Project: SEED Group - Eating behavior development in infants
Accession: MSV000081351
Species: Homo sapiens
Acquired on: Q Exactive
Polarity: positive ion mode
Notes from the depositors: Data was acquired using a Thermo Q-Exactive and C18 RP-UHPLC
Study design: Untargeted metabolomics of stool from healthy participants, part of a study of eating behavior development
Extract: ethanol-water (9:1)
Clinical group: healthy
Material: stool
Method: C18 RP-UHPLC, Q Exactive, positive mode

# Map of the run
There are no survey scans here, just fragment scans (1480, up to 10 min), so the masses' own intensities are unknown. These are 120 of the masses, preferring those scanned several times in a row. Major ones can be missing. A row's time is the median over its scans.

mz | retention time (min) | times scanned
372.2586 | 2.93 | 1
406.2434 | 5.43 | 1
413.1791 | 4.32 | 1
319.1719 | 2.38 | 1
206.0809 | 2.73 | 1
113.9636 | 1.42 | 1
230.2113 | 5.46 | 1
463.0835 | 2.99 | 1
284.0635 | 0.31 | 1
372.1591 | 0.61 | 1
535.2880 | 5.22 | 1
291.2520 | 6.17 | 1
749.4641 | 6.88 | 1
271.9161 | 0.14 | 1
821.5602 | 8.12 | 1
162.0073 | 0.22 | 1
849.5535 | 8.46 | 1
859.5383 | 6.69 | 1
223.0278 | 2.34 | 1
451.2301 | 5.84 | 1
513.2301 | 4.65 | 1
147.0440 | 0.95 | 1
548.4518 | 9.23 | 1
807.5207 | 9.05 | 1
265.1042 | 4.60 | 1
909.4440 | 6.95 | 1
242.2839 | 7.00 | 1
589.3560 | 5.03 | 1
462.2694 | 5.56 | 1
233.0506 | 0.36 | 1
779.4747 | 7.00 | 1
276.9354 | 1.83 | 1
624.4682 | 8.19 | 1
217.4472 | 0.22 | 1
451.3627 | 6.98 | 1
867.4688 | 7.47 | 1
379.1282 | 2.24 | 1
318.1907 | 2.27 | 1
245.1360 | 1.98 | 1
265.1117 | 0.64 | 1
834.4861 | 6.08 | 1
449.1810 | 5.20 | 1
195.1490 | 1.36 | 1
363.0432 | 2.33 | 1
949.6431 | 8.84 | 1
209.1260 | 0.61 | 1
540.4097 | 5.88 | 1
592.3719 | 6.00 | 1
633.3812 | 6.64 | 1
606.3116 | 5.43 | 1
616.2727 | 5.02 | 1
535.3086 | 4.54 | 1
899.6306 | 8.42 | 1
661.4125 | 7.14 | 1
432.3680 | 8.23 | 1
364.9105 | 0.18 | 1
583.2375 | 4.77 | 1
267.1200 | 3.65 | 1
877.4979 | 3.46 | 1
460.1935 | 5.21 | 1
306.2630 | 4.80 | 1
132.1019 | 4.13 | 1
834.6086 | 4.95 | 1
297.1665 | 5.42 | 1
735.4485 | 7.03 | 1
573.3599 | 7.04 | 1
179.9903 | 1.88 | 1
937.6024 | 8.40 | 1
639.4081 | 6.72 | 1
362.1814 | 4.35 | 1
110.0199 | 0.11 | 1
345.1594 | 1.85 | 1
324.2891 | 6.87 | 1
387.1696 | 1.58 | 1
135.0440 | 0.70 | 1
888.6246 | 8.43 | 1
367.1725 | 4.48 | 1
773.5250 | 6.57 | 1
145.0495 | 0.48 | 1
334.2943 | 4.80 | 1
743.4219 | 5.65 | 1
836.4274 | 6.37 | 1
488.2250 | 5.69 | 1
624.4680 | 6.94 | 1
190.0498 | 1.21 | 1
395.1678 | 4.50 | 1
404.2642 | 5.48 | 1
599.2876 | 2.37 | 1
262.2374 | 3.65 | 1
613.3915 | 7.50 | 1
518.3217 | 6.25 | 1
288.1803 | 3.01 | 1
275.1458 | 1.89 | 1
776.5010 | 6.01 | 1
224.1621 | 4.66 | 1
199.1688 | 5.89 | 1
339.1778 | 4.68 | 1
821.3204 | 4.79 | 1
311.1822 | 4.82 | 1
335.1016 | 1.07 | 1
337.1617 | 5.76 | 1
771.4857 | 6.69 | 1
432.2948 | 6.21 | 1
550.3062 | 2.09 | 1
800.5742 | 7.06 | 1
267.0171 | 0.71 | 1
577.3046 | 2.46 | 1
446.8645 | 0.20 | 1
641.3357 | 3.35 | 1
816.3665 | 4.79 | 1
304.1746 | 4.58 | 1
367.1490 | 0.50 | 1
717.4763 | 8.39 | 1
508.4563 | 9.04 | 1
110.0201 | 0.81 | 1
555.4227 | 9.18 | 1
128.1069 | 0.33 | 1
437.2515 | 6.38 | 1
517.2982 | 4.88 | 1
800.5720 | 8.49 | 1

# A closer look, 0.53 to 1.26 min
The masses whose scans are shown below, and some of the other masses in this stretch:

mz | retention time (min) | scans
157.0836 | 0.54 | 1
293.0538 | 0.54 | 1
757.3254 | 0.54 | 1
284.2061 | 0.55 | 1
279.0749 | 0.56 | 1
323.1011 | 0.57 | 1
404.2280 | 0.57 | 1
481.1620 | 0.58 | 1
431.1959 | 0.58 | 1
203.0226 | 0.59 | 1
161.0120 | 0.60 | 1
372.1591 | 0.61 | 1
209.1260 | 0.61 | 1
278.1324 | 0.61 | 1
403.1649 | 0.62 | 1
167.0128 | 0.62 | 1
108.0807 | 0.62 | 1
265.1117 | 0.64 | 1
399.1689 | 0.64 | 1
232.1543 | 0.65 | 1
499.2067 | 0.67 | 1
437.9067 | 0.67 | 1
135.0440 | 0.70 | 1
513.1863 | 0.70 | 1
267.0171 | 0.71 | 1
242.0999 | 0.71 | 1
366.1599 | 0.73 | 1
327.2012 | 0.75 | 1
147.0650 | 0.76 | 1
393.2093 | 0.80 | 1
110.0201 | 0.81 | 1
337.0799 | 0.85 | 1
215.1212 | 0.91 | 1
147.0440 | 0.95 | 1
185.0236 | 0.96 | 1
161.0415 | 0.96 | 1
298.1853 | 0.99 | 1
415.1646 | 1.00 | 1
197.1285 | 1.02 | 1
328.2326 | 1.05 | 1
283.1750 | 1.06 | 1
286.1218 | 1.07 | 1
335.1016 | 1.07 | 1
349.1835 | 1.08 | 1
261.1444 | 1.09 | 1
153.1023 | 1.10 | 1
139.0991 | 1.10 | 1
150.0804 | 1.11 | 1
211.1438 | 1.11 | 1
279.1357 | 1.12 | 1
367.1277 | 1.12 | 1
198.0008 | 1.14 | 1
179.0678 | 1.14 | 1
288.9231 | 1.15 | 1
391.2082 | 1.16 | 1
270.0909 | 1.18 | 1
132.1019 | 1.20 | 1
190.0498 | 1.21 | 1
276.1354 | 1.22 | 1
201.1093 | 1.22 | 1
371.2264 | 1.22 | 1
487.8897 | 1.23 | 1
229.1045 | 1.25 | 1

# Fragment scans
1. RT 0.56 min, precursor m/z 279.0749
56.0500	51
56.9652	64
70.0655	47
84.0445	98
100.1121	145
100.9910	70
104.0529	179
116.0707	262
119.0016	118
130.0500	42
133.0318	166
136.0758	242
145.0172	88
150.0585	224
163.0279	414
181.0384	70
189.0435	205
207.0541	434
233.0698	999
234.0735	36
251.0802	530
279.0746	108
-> Losses from the precursor: CO to 251.0802, CH2O2 to 233.0698. By mass alone: 136.0758 C8H10NO+, 116.0707 C5H10NO2+, 100.1121 C6H14N+, 84.0445 C4H6NO+, 56.0500 C3H6N+. Formula: undetermined. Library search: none.

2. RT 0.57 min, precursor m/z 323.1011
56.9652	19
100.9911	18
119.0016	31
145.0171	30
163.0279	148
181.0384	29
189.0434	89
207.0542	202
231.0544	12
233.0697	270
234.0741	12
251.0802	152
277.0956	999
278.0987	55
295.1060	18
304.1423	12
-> Likely metal adduct ion. Confidence 0.51.

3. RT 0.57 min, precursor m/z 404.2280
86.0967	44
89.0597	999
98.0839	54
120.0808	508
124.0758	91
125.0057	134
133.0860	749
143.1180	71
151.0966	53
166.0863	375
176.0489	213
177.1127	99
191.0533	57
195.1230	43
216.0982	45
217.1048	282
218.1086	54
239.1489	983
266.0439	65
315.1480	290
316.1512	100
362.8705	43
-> Tentative formulas, best first: C19H34NO8+ 0.62. If right, neutral C19H30O8, [M+NH4]+. Under C19H34NO8+: assigned ions: 239.1489 C10H23O6+, 195.1230 C8H19O5+, 177.1127 C8H17O4+, 166.0863 C9H12NO2+, 151.0966 C6H15O4+, 89.0597 C4H9O2+. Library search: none.

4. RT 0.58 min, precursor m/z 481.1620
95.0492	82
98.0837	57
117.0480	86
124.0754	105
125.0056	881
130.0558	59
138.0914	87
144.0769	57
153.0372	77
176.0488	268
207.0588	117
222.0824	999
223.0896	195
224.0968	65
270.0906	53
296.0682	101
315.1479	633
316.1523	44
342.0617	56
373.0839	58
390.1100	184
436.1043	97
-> By mass alone: 144.0769 C5H10N3O2+, 138.0914 C8H12NO+, 124.0754 C7H10NO+, 95.0492 C6H7O+. Formula: undetermined. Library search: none.

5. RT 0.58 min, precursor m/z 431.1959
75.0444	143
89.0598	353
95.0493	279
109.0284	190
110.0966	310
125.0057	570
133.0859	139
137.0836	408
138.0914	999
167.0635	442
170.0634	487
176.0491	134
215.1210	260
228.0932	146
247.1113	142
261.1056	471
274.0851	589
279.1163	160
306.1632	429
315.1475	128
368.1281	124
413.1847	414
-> Losses from the precursor: H2O to 413.1847. Tentative formulas, best first: C18H31N4O6S+ 0.60. If right, neutral C18H30N4O6S, [M+H]+. Under C18H31N4O6S+: peaks explained: 413.1847 C18H29N4O5S+, 368.1281 C16H22N3O5S+, 315.1475 C13H23N4O3S+, 306.1632 C16H24N3OS+, 279.1163 C14H19N2O2S+, 274.0851 C10H16N3O4S+, 247.1113 C10H19N2O3S+, 215.1210 C10H19N2OS+, 170.0634 C8H12NOS+, 167.0635 C8H11N2S+, 138.0914 C8H12NO+, 125.0057 C6H5OS+, 110.0966 C7H12N+, 109.0284 C6H5O2+, 95.0493 C6H7O+, 89.0598 C4H9O2+, 75.0444 C3H7O2+. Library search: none.

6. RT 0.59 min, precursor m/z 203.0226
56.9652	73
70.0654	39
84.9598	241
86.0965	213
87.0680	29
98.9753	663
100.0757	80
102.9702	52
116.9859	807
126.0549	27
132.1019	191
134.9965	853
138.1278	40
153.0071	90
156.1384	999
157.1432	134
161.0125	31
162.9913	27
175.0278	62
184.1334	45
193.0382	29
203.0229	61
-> Formula: undetermined. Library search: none.

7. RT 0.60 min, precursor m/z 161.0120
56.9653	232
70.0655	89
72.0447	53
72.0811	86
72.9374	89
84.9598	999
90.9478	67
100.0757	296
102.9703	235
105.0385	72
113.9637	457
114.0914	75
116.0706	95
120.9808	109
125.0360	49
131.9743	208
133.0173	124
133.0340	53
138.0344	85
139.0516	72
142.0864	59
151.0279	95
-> Reads as calcium adduct ion (CaC4H9O4+). A better scan would help confirm this. Confidence 0.71.

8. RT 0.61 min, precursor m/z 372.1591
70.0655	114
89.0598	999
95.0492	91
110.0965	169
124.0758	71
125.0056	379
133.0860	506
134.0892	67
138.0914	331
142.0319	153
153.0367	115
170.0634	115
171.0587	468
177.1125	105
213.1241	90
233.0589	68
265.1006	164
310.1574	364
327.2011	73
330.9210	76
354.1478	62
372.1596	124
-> Best ion formula, uncertain: C16H26N3O5S+. A better scan would help confirm this. Confidence 0.62.
Fragment ions: 70.0655 C4H8N+ | 89.0598 C4H9O2+ | 95.0492 C6H7O+ | 110.0965 C7H12N+ | 124.0758 C7H10NO+ | 125.0056 C6H5OS+ | 138.0914 C8H12NO+ | 142.0319 C6H8NOS+ | 153.0367 C8H9OS+ | 170.0634 C8H12NOS+ | 171.0587 C7H11N2OS+ | 177.1125 C8H17O4+ | 213.1241 C10H17N2O3+ | 233.0589 C8H13N2O4S+ | 265.1006 C13H17N2O2S+ | 310.1574 C15H24N3O2S+ (CH2O3 lost) | 354.1478 C16H24N3O4S+ (H2O lost) | 372.1596 C16H26N3O5S+ precursor

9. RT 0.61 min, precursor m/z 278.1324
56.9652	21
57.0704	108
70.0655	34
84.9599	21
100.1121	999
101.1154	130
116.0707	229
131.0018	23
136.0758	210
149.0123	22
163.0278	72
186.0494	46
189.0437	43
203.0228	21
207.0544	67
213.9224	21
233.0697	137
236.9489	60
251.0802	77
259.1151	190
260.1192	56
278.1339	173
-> By mass alone: 136.0758 C8H10NO+, 100.1121 C6H14N+, 57.0704 C4H9+. Tentative formulas, best first: C14H20N3OS+ 0.11. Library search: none.

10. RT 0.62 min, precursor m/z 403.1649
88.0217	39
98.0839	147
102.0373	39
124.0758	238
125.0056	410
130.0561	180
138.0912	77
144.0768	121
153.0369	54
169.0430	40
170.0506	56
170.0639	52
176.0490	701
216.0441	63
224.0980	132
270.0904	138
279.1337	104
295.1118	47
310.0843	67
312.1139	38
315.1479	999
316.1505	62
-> By mass alone: 144.0768 C5H10N3O2+, 138.0912 C8H12NO+, 124.0758 C7H10NO+. Formula: undetermined. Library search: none.

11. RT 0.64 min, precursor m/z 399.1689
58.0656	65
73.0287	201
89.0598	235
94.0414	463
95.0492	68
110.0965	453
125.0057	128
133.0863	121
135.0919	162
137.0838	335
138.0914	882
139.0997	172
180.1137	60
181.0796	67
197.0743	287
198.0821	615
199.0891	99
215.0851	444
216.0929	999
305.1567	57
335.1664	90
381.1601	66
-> Reads as iron adduct ion (FeC18H33NO5+). Confidence 0.53.

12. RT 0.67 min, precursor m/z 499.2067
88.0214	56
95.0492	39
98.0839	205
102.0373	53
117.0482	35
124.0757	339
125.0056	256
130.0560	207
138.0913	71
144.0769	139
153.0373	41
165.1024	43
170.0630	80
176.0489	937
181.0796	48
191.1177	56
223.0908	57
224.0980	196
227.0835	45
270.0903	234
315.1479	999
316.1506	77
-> By mass alone: 144.0769 C5H10N3O2+, 138.0913 C8H12NO+, 124.0757 C7H10NO+. Formula: undetermined. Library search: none.

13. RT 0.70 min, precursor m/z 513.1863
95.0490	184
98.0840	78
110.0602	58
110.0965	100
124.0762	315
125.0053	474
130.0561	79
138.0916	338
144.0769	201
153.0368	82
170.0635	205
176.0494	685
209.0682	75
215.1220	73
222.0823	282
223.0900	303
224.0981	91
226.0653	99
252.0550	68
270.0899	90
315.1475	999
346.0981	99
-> By mass alone: 144.0769 C5H10N3O2+, 138.0916 C8H12NO+, 124.0762 C7H10NO+, 110.0965 C7H12N+, 110.0602 C6H8NO+, 95.0490 C6H7O+. Formula: undetermined. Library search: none.

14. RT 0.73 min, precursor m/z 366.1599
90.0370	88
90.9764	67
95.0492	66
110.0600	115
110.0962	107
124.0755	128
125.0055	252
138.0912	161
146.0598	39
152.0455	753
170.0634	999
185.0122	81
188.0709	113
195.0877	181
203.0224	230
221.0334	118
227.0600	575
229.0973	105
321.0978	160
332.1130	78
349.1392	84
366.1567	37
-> By mass alone: 152.0455 C6H6N3O2+, 138.0912 C8H12NO+, 124.0755 C7H10NO+, 110.0962 C7H12N+, 110.0600 C6H8NO+, 95.0492 C6H7O+. Formula: undetermined. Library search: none.

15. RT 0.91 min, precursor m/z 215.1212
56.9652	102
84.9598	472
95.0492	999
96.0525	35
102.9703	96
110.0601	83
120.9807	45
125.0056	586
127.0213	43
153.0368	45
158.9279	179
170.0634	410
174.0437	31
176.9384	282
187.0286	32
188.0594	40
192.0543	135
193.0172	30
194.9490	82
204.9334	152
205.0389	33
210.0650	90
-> Best ion formula, uncertain: C10H19N2OS+. The call may need more than this one scan. Much of the strong signal is not assigned to this ion.

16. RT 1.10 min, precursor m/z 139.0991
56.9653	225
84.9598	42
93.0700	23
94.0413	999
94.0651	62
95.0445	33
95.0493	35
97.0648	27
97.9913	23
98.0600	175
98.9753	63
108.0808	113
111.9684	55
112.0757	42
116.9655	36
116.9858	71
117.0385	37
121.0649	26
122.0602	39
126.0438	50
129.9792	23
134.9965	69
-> Losses from the precursor: C2H7N to 94.0413. By mass alone: 108.0808 C7H10N+, 98.0600 C5H8NO+, 94.0651 C6H8N+. Formula: undetermined. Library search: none.

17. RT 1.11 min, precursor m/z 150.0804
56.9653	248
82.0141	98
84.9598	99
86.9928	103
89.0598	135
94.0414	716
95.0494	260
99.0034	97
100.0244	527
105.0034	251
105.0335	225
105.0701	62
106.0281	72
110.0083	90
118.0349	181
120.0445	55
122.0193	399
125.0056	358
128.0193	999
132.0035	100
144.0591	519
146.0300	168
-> By mass alone: 105.0701 C8H9+, 95.0494 C6H7O+. Formula: undetermined. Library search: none.

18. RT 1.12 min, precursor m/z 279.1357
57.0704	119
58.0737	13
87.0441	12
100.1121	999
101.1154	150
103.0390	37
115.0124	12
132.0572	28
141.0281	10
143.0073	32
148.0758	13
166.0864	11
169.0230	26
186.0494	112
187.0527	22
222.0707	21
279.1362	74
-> By mass alone: 100.1121 C6H14N+, 57.0704 C4H9+. Formula: undetermined. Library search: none.

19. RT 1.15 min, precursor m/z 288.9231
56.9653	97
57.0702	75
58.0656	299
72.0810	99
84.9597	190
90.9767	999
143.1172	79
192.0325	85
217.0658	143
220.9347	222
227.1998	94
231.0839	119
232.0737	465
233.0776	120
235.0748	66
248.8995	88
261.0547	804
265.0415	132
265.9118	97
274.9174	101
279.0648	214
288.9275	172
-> By mass alone: 72.0810 C4H10N+, 58.0656 C3H8N+, 57.0702 C4H9+. Formula: undetermined. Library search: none.

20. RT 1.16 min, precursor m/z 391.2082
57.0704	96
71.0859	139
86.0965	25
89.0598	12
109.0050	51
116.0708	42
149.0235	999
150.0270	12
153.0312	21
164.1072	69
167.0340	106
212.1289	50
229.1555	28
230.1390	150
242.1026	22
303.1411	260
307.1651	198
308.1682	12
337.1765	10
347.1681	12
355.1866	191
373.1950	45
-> C17H31N2O8+; most likely C17H30N2O8 as [M+H]+. No structure assigned. Confidence 0.90. Class: Carboxylic acids and derivatives. A better scan would help confirm this.
Candidates for C17H30N2O8 [M+H]+, with the chance of each: CC(C)CC(NCC(=O)C(O)C(O)C(O)CO)C(=O)N1CCCC1C(=O)O (in silico) (13%) | not listed (87%)
Fragment ions: 57.0704 C4H9+ | 71.0859 C5H11+ | 116.0708 C5H10NO2+ | 149.0235 C8H5O3+ | 164.1072 C10H14NO+ | 167.0340 C8H7O4+ | 212.1289 C11H18NO3+ | 230.1390 C11H20NO4+ | 307.1651 C16H23N2O4+ | 355.1866 C17H27N2O6+ (2 H2O lost)

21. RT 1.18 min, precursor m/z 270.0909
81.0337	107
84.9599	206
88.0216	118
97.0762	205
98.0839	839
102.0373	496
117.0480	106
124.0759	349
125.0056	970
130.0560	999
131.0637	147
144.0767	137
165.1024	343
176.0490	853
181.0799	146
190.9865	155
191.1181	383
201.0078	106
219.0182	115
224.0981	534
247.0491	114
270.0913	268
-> C11H16N3O3S+; most likely C11H15N3O3S as [M+H]+. No structure assigned. Confidence 0.75.
Fragment ions: 81.0337 C5H5O+ | 88.0216 C3H6NS+ | 97.0762 C5H9N2+ | 102.0373 C4H8NS+ | 117.0480 C4H9N2S+ | 124.0759 C7H10NO+ | 125.0056 C6H5OS+ | 131.0637 C5H11N2S+ | 144.0767 C5H10N3O2+ | 165.1024 C9H13N2O+ | 176.0490 C5H10N3O2S+ (C6H6O lost) | 181.0799 C9H13N2S+ (C2H3NO3 lost) | 191.1181 C11H15N2O+ (HNO2S lost) | 270.0913 C11H16N3O3S+ precursor

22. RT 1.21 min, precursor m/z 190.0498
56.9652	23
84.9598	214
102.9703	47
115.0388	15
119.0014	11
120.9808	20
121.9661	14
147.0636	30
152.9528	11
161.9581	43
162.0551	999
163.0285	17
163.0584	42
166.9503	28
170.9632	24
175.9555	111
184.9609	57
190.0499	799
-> Likely Kynurenic acid, O=C(O)c1cc(=O)c2ccccc2[nH]1 (C10H7NO3, [M+H]+). Confidence 0.72. Class: Quinolines and derivatives.
Candidates for C10H7NO3 [M+H]+, with the chance of each: Kynurenic acid, O=C(O)c1cc(=O)c2ccccc2[nH]1 (72%) | 8-hydroxy-2-quinolinecarboxylic acid, O=C(O)c1ccc2cccc(O)c2n1 (4%) | not listed (24%)
Fragment ions: 162.0551 C9H8NO2+ (CO lost) | 190.0499 C10H8NO3+ precursor

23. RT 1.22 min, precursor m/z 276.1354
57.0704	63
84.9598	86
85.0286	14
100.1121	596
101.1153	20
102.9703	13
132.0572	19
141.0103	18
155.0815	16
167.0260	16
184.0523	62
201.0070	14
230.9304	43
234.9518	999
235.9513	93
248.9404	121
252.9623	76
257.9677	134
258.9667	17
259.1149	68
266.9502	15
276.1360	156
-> By mass alone: 100.1121 C6H14N+, 57.0704 C4H9+. Formula: undetermined. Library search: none.

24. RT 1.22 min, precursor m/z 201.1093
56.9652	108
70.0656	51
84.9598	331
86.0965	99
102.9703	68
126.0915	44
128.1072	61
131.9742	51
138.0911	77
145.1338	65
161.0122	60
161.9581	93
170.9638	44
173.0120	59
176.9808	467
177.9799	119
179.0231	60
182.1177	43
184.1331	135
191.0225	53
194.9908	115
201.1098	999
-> By mass alone: 128.1072 C7H14NO+, 126.0915 C7H12NO+. Formula: undetermined. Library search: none.

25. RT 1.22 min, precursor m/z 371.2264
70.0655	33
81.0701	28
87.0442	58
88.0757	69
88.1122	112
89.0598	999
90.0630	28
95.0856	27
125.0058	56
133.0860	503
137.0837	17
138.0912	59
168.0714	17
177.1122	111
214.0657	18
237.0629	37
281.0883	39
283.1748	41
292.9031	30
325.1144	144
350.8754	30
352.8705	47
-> Likely Octaethylene glycol, OCCOCCOCCOCCOCCOCCOCCOCCO (C16H34O9, [M+H]+). Confidence 0.82.
Candidates for C16H34O9 [M+H]+, with the chance of each: Octaethylene glycol, OCCOCCOCCOCCOCCOCCOCCOCCO (82%) | not listed (18%)
Fragment ions: 87.0442 C4H7O2+ | 89.0598 C4H9O2+ (*CCOCCO) | 177.1122 C8H17O4+ (*CCOCCOCCOCCO) | 283.1748 C12H27O7+ (*OCCOCCOCCOCCOCCOCCO)

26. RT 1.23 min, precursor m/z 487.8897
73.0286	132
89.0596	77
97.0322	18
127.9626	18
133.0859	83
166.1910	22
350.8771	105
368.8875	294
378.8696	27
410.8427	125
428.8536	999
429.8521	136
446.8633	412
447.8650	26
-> Likely inorganic or metal-containing ion. Confidence 0.80.

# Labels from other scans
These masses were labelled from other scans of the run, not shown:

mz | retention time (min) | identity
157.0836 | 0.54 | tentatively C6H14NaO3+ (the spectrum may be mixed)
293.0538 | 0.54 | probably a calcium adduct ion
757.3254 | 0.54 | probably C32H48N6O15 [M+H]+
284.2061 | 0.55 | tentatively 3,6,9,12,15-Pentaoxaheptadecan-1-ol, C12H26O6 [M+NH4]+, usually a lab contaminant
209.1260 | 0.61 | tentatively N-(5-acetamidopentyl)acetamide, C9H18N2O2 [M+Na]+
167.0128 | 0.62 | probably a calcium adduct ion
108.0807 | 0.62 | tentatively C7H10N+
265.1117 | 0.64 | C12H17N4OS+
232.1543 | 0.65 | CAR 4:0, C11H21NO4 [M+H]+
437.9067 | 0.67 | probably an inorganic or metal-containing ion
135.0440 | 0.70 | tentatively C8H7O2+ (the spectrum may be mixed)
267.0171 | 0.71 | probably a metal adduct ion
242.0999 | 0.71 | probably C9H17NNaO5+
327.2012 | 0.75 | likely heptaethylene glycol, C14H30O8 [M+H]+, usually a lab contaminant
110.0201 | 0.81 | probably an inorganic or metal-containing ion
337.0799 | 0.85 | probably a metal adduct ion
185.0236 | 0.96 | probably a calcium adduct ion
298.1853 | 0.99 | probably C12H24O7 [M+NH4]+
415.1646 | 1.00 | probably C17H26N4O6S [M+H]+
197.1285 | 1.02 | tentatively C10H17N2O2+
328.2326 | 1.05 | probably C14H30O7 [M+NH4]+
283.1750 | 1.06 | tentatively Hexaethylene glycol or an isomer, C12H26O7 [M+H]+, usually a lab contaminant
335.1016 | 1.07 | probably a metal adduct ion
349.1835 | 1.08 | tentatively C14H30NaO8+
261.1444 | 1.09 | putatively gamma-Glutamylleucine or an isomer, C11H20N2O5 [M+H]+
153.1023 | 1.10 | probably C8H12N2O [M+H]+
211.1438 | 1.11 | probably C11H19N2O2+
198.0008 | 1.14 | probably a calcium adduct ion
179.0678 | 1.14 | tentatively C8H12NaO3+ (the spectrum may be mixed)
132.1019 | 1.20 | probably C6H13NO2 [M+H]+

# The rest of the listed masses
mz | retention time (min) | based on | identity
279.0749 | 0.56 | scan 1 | no label
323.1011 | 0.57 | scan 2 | probably a metal adduct ion
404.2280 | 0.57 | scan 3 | no label
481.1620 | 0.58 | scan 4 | no label
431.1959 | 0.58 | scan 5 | no label
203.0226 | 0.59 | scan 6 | no label
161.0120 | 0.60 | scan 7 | probably a calcium adduct ion
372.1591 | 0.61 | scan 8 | tentatively C16H26N3O5S+
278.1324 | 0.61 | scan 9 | no label
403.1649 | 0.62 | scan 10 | no label
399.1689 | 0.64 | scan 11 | probably an iron adduct ion
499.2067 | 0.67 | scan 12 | no label
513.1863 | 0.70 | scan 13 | no label
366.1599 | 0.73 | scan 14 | no label
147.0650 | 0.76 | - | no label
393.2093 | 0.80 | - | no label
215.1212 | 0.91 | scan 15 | tentatively C10H19N2OS+ (the spectrum may be mixed)
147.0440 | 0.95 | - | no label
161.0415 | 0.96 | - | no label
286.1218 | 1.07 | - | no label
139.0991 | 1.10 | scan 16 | no label
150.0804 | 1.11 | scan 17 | no label
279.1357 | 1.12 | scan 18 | no label
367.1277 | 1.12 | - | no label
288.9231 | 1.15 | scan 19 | no label
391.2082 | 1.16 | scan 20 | probably C17H30N2O8 [M+H]+
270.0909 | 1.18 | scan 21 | probably C11H15N3O3S [M+H]+
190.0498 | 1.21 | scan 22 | likely Kynurenic acid, C10H7NO3 [M+H]+
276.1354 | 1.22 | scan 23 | no label
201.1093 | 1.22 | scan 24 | no label
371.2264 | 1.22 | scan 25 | likely Octaethylene glycol, C16H34O9 [M+H]+, usually a lab contaminant
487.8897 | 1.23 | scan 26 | probably an inorganic or metal-containing ion
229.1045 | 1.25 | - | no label